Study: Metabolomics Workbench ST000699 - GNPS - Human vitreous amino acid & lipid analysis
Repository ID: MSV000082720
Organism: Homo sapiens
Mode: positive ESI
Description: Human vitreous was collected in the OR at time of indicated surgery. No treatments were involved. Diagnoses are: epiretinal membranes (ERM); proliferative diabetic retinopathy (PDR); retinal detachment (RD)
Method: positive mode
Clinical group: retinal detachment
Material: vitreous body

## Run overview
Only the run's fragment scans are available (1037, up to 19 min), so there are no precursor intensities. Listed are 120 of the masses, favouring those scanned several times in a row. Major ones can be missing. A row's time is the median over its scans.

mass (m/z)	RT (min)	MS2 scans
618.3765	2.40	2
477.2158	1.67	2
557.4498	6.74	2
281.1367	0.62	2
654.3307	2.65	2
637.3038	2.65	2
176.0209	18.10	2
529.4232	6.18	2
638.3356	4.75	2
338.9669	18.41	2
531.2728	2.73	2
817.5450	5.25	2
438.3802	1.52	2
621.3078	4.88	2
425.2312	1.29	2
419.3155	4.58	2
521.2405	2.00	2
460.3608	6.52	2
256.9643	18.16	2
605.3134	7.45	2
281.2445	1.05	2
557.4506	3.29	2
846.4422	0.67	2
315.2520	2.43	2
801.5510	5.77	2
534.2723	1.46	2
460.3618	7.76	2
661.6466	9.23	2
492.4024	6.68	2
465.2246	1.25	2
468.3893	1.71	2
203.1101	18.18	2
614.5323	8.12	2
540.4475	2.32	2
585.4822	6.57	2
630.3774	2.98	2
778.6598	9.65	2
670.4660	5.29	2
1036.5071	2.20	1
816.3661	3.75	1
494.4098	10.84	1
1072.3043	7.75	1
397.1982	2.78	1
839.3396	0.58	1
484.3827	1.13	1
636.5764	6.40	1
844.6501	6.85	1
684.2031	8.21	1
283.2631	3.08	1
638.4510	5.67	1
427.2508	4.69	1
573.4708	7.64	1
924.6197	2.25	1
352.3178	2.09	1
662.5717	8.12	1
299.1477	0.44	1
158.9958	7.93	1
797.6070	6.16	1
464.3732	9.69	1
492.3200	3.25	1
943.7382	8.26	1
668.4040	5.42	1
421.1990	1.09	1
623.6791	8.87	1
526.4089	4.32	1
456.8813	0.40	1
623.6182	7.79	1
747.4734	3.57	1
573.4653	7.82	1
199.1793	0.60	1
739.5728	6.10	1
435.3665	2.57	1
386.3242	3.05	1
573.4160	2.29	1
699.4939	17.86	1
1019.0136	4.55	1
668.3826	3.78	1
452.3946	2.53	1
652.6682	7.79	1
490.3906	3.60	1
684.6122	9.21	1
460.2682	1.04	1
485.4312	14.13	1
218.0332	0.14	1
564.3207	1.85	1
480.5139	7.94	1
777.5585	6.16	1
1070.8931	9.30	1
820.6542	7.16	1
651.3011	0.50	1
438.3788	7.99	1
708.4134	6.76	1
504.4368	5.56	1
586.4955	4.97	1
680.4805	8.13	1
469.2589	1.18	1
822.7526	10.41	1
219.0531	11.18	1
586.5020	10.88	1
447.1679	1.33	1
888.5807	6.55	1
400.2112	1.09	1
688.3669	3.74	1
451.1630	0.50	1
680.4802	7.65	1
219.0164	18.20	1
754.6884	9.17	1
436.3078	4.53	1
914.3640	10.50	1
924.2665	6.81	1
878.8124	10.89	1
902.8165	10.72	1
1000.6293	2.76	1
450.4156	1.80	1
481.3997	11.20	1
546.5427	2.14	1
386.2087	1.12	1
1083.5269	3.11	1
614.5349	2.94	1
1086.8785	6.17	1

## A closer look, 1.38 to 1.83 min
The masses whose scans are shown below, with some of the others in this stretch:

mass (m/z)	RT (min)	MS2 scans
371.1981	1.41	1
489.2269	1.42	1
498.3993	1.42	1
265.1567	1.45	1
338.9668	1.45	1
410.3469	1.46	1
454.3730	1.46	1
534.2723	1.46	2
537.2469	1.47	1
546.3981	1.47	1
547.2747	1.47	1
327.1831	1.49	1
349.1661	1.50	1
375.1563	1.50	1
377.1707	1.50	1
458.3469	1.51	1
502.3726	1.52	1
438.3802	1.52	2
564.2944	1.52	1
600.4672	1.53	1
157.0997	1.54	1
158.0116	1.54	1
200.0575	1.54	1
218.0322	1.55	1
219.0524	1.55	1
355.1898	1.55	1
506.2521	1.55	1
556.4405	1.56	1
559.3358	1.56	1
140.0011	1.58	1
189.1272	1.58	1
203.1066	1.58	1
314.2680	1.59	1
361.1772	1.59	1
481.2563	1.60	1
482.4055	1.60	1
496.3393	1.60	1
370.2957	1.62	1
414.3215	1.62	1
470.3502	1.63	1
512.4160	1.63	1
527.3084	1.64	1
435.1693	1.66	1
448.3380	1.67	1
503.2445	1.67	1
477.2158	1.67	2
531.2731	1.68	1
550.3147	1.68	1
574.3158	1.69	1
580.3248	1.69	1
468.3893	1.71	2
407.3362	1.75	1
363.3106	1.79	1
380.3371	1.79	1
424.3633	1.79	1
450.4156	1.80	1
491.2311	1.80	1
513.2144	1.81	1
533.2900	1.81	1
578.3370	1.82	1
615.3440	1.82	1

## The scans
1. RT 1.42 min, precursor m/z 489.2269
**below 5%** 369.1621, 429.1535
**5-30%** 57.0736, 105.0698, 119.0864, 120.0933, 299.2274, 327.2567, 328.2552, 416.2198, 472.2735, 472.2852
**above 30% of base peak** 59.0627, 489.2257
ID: Fragments with one fitting formula: 119.0864 C9H11+, 105.0698 C8H9+.

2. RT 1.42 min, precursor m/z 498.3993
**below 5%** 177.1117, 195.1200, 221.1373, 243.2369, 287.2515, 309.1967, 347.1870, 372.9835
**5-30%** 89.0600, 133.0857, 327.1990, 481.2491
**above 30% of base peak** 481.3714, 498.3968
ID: Likely formula C25H52O8 ([M+NH4]+, ion C25H56NO8+).

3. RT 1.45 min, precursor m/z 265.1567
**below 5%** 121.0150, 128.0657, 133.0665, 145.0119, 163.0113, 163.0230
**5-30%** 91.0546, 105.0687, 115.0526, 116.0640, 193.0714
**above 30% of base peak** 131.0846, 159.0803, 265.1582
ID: Likely formula C19H20O ([M+H]+, ion C19H21O+).

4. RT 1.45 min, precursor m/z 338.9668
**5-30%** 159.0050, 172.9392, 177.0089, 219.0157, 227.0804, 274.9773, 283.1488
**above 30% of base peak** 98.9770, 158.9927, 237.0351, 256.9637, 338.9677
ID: Likely inorganic or metal-containing ion. A better scan would help confirm this.

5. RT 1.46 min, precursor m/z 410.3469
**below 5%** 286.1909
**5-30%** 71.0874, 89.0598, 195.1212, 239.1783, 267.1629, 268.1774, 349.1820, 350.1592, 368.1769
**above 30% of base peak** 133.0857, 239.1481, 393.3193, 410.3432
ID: Losses from the precursor: NH3 to 393.3193. [M+NH4]+ of C21H44O6; a weak lead is 2-[2-[2-[2-(2-undecoxyethoxy)ethoxy]ethoxy]ethoxy]ethanol, CCCCCCCCCCCOCCOCCOCCOCCOCCO or something close to it.

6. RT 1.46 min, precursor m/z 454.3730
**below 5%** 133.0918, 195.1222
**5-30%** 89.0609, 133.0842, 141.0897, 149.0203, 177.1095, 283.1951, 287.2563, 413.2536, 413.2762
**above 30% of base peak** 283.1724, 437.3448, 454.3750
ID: Likely formula C23H48O7 ([M+NH4]+, ion C23H52NO7+). Class: Organooxygen compounds.
Ranked candidates for C23H48O7 [M+NH4]+:
CCCCCCCCCCCOCCOCCOCCOCCOCCOCCO (0.39)
CCCCCCCCCC(C)OCCOCCOCCOCCOCCOCCO (in silico) (0.03)
not listed (0.58)

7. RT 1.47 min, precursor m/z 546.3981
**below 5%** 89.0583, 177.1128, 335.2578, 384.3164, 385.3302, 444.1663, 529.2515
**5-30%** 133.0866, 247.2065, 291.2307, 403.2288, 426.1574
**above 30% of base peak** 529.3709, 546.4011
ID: Likely formula C29H52O8 ([M+NH4]+, ion C29H56NO8+). Class: Benzene and substituted derivatives.
Ranked candidates for C29H52O8 [M+NH4]+:
CCCCCCC(C)(C)c1ccc(OCCOCCOCCOCCOCCOCCOCCO)cc1 (0.31)
CCCCCCCCCc1ccc(OCCOCCOCCOCCOCCOCCOCCO)cc1 (0.15)
CCC(C)CCC(CC)c1ccc(OCCOCCOCCOCCOCCOCCOCCO)cc1 (0.05)
CC(C)CCCCCCc1ccc(OCCOCCOCCOCCOCCOCCOCCO)cc1 (0.04)
not listed (0.45)

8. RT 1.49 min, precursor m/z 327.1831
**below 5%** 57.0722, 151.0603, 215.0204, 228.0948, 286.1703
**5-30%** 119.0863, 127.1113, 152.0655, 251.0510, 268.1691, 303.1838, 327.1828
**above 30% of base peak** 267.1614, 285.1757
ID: Likely metal adduct ion.

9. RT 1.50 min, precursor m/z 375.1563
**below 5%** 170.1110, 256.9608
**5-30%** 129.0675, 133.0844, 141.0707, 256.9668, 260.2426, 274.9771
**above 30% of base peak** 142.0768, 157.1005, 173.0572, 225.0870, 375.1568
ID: Likely formula C22H24O4 ([M+Na]+, ion C22H24NaO4+).

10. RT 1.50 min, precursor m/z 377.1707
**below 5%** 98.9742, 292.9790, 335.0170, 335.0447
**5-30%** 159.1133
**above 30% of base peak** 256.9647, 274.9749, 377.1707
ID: Best ion formula, uncertain: C22H26NaO4+. Another ion of the same compound would help confirm this. Some main peaks are unassigned, so the spectrum may be mixed.

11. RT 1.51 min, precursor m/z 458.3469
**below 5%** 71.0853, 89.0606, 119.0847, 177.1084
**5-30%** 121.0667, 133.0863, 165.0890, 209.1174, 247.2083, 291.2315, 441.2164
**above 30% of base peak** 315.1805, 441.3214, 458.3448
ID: Likely formula C25H44O6 ([M+NH4]+, ion C25H48NO6+). Class: Benzene and substituted derivatives.
Ranked candidates for C25H44O6 [M+NH4]+:
CCCCCCC(C)(C)c1ccc(OCCOCCOCCOCCOCCO)cc1 (0.50)
CCCCCCCCCc1ccc(OCCOCCOCCOCCOCCO)cc1 (0.06)
CCC(C)CCC(CC)c1ccc(OCCOCCOCCOCCOCCO)cc1 (0.04)
CCCCCC(C)(CC)c1ccc(OCCOCCOCCOCCOCCO)cc1 (0.04)
not listed (0.36)

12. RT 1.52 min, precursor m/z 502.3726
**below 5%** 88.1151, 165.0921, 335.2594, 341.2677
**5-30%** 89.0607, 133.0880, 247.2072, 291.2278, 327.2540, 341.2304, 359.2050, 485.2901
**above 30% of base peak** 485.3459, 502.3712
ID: Losses from the precursor: NH3 to 485.3459. Likely formula C27H48O7 ([M+NH4]+, ion C27H52NO7+).
Ranked candidates for C27H48O7 [M+NH4]+:
CCCCCCC(C)(C)c1ccc(OCCOCCOCCOCCOCCOCCO)cc1 (0.13)
CCCCCCCCCc1ccc(OCCOCCOCCOCCOCCOCCO)cc1 (0.12)
not listed (0.75)

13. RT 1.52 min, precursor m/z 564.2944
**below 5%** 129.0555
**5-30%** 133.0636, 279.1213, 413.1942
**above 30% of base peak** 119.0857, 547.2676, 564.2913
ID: Losses from the precursor: NH3 to 547.2676. Best ion formula, uncertain: C33H42NO7+.

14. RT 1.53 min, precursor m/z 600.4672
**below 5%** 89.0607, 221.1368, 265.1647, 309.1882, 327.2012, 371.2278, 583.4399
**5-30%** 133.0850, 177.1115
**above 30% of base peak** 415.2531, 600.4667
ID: Losses from the precursor: NH3 to 583.4399. Likely Polidocanol, CCCCCCCCCCCCOCCOCCOCCOCCOCCOCCOCCOCCOCCO or a close isomer (C30H62O10, [M+NH4]+).

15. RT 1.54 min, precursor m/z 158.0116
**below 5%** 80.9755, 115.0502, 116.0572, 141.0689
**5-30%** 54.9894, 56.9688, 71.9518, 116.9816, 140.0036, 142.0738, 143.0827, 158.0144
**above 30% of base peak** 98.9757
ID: Likely inorganic or metal-containing ion.

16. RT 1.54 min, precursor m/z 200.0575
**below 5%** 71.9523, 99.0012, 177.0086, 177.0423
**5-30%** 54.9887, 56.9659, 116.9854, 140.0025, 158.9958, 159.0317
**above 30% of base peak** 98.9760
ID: Probably not a sample metabolite as such: calcium adduct ion, CaC7H14NO3+.

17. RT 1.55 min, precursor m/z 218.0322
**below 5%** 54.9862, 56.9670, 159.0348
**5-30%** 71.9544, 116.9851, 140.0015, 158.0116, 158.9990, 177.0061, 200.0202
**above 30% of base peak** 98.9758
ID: Probably not a sample metabolite as such: calcium adduct ion, CaC6H12NO5+.

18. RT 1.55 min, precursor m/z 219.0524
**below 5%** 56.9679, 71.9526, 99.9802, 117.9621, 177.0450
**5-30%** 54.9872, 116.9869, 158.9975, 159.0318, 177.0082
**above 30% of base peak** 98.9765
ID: Likely metal adduct ion.

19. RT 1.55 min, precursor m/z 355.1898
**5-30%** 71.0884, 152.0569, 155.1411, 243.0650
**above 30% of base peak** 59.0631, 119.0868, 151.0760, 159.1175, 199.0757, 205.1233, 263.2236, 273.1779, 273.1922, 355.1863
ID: Best ion formula, uncertain: C22H27O4+. Another ion of the same compound would help confirm this.

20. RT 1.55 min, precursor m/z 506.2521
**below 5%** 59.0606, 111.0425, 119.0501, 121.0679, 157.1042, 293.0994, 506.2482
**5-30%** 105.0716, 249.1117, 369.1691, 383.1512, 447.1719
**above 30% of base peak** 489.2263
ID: Losses from the precursor: NH3 to 489.2263. Best ion formula, uncertain: C30H36NO6+.

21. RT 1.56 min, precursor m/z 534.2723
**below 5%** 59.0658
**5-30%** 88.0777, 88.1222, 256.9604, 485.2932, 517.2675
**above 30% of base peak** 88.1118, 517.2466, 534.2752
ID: Losses from the precursor: NH3 to 517.2466. Fragments with one fitting formula: 88.1118 C5H14N+. Formula candidates: C30H40F3NO2P+ 0.37; C31H40ClF3NO+ 0.15.

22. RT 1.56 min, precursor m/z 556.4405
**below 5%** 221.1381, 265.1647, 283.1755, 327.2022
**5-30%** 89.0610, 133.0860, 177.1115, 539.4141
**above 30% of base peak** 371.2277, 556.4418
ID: Losses from the precursor: NH3 to 539.4141. Likely Octaethylene glycol monododecyl ether, CCCCCCCCCCCCOCCOCCOCCOCCOCCOCCOCCOCCO or a close isomer (C28H58O9, [M+NH4]+).

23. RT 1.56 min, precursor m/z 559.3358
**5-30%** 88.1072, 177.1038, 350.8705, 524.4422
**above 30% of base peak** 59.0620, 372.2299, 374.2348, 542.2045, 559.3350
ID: Best ion formula, uncertain: C29H53KNaO6+. Another ion of the same compound would help confirm this.

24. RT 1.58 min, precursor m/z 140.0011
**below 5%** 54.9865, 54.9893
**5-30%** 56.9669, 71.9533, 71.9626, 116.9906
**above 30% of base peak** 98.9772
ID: Likely inorganic or metal-containing ion.

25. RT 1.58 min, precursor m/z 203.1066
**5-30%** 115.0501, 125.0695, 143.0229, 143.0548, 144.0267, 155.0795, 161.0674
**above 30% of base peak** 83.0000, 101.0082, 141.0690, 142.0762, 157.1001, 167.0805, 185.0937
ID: Losses from the precursor: CH2O2 to 157.1001. Best ion formula, uncertain: C13H15O2+.

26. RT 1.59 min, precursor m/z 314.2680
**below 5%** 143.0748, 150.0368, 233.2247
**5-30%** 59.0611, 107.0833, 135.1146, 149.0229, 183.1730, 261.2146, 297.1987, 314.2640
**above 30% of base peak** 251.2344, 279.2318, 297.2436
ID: Losses from the precursor: NH3 to 297.2436, H2O + NH3 to 279.2318. Likely formula C18H32O3 ([M+NH4]+, ion C18H36NO3+).

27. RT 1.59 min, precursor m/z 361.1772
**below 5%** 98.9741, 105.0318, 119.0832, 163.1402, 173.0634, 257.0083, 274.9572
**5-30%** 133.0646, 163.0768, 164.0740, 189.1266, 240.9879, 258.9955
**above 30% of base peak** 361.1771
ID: Best ion formula, uncertain: C22H26NaO3+.

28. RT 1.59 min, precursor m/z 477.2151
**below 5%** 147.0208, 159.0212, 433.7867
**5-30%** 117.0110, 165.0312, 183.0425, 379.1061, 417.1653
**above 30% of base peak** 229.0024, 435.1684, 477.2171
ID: Losses from the precursor: C3H6 to 435.1684. Best ion formula, uncertain: C22H39O7P2+. Class: Benzene and substituted derivatives.

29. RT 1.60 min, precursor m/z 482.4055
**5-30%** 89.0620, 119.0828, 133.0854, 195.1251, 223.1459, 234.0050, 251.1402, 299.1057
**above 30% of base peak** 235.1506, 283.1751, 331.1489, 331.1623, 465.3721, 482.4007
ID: Best ion formula, uncertain: C25H56NO7+. A better scan would help confirm this.

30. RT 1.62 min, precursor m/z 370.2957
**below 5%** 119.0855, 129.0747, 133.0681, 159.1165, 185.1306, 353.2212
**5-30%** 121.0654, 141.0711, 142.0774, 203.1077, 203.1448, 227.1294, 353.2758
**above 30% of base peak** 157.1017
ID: Best ion formula, uncertain: C21H40NO4+.
Ranked candidates for C21H36O4 [M+NH4]+:
2-[2-[2-(4-nonylphenoxy)ethoxy]ethoxy]ethanol, CCCCCCCCCc1ccc(OCCOCCOCCO)cc1 (0.21)
CCCCCCC(C)(C)c1ccc(OCCOCCOCCO)cc1 (0.04)
not listed (0.75)

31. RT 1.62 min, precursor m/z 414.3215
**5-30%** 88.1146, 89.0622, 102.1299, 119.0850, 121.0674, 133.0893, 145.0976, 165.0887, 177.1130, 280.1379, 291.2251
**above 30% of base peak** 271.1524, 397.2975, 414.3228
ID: Losses from the precursor: NH3 to 397.2975. Likely formula C23H40O5 ([M+NH4]+, ion C23H44NO5+). A better scan would help confirm this.
Ranked candidates for C23H40O5 [M+NH4]+:
CCCCCCC(C)(C)c1ccc(OCCOCCOCCOCCO)cc1 (0.37)
nonoxynol 4, CCCCCCCCCc1ccc(OCCOCCOCCOCCO)cc1 (0.09)
not listed (0.54)

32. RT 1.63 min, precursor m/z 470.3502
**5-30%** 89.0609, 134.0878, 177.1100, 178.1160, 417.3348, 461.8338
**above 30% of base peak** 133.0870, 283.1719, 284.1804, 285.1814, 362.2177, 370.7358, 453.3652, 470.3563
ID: Fragments with one fitting formula: 89.0609 C4H9O2+. Commonly read as 89.0609 (polyethylene glycol unit), though other structures fit.

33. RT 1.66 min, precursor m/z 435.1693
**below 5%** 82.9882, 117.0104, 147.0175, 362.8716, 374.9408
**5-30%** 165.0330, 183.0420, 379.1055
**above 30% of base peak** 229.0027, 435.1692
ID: Losses from the precursor: C4H8 to 379.1055. Likely formula C19H32O7P2 ([M+H]+, ion C19H33O7P2+).
Ranked candidates for C19H32O7P2 [M+H]+:
CC(C)(C)c1ccc(OP2OCC(CO)(COP(O)O)CO2)c(C(C)(C)C)c1 (in silico) (0.18)
not listed (0.82)

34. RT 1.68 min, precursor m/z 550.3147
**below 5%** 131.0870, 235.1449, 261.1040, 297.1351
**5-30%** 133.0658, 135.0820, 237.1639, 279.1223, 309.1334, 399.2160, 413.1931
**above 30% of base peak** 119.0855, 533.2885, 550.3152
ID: Losses from the precursor: NH3 to 533.2885. Fragments with one fitting formula: 119.0855 C9H11+. Formula candidates: C26H49NO9P+ 0.20.

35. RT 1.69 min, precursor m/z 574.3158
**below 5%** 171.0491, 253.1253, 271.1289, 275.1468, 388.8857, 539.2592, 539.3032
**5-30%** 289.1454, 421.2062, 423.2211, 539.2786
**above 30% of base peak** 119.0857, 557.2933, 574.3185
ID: Losses from the precursor: NH3 to 557.2933, H2O + NH3 to 539.2786. Fragments with one fitting formula: 119.0857 C9H11+.

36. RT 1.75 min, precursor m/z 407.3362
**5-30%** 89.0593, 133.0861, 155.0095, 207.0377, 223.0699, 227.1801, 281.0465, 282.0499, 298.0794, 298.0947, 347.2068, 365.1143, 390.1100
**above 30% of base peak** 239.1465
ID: Best ion formula, uncertain: C22H47O6+.

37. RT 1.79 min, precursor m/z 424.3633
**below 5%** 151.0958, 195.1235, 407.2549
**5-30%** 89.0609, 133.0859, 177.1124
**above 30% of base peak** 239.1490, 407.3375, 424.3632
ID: Losses from the precursor: NH3 to 407.3375. Likely Laureth-5, CCCCCCCCCCCCOCCOCCOCCOCCOCCO or a close isomer (C22H46O6, [M+NH4]+). Class: Organooxygen compounds.

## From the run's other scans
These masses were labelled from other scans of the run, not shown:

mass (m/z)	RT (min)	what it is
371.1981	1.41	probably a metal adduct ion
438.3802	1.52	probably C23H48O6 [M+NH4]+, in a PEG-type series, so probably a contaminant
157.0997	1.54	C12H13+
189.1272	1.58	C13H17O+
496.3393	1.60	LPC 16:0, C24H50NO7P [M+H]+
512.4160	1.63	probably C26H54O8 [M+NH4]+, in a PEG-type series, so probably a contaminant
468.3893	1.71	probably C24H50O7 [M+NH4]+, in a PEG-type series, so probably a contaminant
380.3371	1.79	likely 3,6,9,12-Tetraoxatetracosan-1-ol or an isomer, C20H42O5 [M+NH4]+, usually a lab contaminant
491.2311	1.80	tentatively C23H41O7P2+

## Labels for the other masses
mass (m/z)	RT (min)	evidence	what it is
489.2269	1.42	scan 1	unknown
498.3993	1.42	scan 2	probably C25H52O8 [M+NH4]+
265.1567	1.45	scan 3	probably C19H20O [M+H]+
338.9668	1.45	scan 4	probably an inorganic or metal-containing ion
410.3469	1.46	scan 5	tentatively 2-[2-[2-[2-(2-undecoxyethoxy)ethoxy]ethoxy]ethoxy]ethanol or an isomer, C21H44O6 [M+NH4]+, usually a lab contaminant
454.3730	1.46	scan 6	probably C23H48O7 [M+NH4]+
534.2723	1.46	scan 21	unknown
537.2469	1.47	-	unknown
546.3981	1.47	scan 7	probably C29H52O8 [M+NH4]+, in a PEG-type series, so probably a contaminant
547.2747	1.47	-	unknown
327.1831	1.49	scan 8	probably a metal adduct ion
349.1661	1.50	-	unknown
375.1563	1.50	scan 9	probably C22H24O4 [M+Na]+
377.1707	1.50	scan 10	tentatively C22H26NaO4+ (the spectrum may be mixed)
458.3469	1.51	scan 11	probably C25H44O6 [M+NH4]+, in a PEG-type series, so probably a contaminant
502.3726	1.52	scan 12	probably C27H48O7 [M+NH4]+, in a PEG-type series, so probably a contaminant
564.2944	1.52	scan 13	tentatively C33H42NO7+
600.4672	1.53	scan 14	likely Polidocanol or an isomer, C30H62O10 [M+NH4]+, usually a lab contaminant
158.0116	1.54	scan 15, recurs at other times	probably an inorganic or metal-containing ion (perhaps background, or a peak's tail)
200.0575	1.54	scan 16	probably a calcium adduct ion
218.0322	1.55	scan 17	probably a calcium adduct ion
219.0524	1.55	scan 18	probably a metal adduct ion
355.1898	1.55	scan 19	tentatively C22H27O4+
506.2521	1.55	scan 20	tentatively C30H36NO6+
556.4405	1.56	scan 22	likely Octaethylene glycol monododecyl ether or an isomer, C28H58O9 [M+NH4]+, usually a lab contaminant
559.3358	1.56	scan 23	tentatively C29H53KNaO6+
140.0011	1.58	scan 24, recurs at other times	probably an inorganic or metal-containing ion (perhaps background, or a peak's tail)
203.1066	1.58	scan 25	tentatively C13H15O2+
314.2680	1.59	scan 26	probably C18H32O3 [M+NH4]+
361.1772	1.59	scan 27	tentatively C22H26NaO3+
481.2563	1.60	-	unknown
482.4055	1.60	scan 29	tentatively C25H56NO7+, in a PEG-type series, so probably a contaminant
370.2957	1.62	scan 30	tentatively C21H40NO4+, in a PEG-type series, so probably a contaminant
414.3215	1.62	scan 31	probably C23H40O5 [M+NH4]+, in a PEG-type series, so probably a contaminant
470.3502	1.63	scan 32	unknown
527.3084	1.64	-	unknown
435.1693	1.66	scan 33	probably C19H32O7P2 [M+H]+
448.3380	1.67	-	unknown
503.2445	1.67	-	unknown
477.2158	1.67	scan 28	tentatively C22H39O7P2+
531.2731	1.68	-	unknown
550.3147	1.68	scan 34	unknown
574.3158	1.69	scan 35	unknown
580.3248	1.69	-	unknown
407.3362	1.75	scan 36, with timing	probably [M+H]+ of the molecule that gives 424.3633 (likely Laureth-5 or an isomer), usually a lab contaminant
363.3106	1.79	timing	probably [M+H]+ of the molecule that gives 380.3371 (likely 3,6,9,12-Tetraoxatetracosan-1-ol or an isomer), usually a lab contaminant
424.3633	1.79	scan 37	likely Laureth-5 or an isomer, C22H46O6 [M+NH4]+, usually a lab contaminant
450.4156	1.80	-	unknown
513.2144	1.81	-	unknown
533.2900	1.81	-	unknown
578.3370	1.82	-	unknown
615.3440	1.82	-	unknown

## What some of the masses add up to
- At 1.79 min, 2 masses probably come from one molecule, likely 3,6,9,12-Tetraoxatetracosan-1-ol or an isomer (C20H42O5), usually a lab contaminant: 380.3371 [M+NH4]+ and 363.3106 [M+H]+.
- At 1.79 min, 2 masses probably come from one molecule, likely Laureth-5 or an isomer (C22H46O6), usually a lab contaminant: 424.3633 [M+NH4]+ and 407.3362 [M+H]+.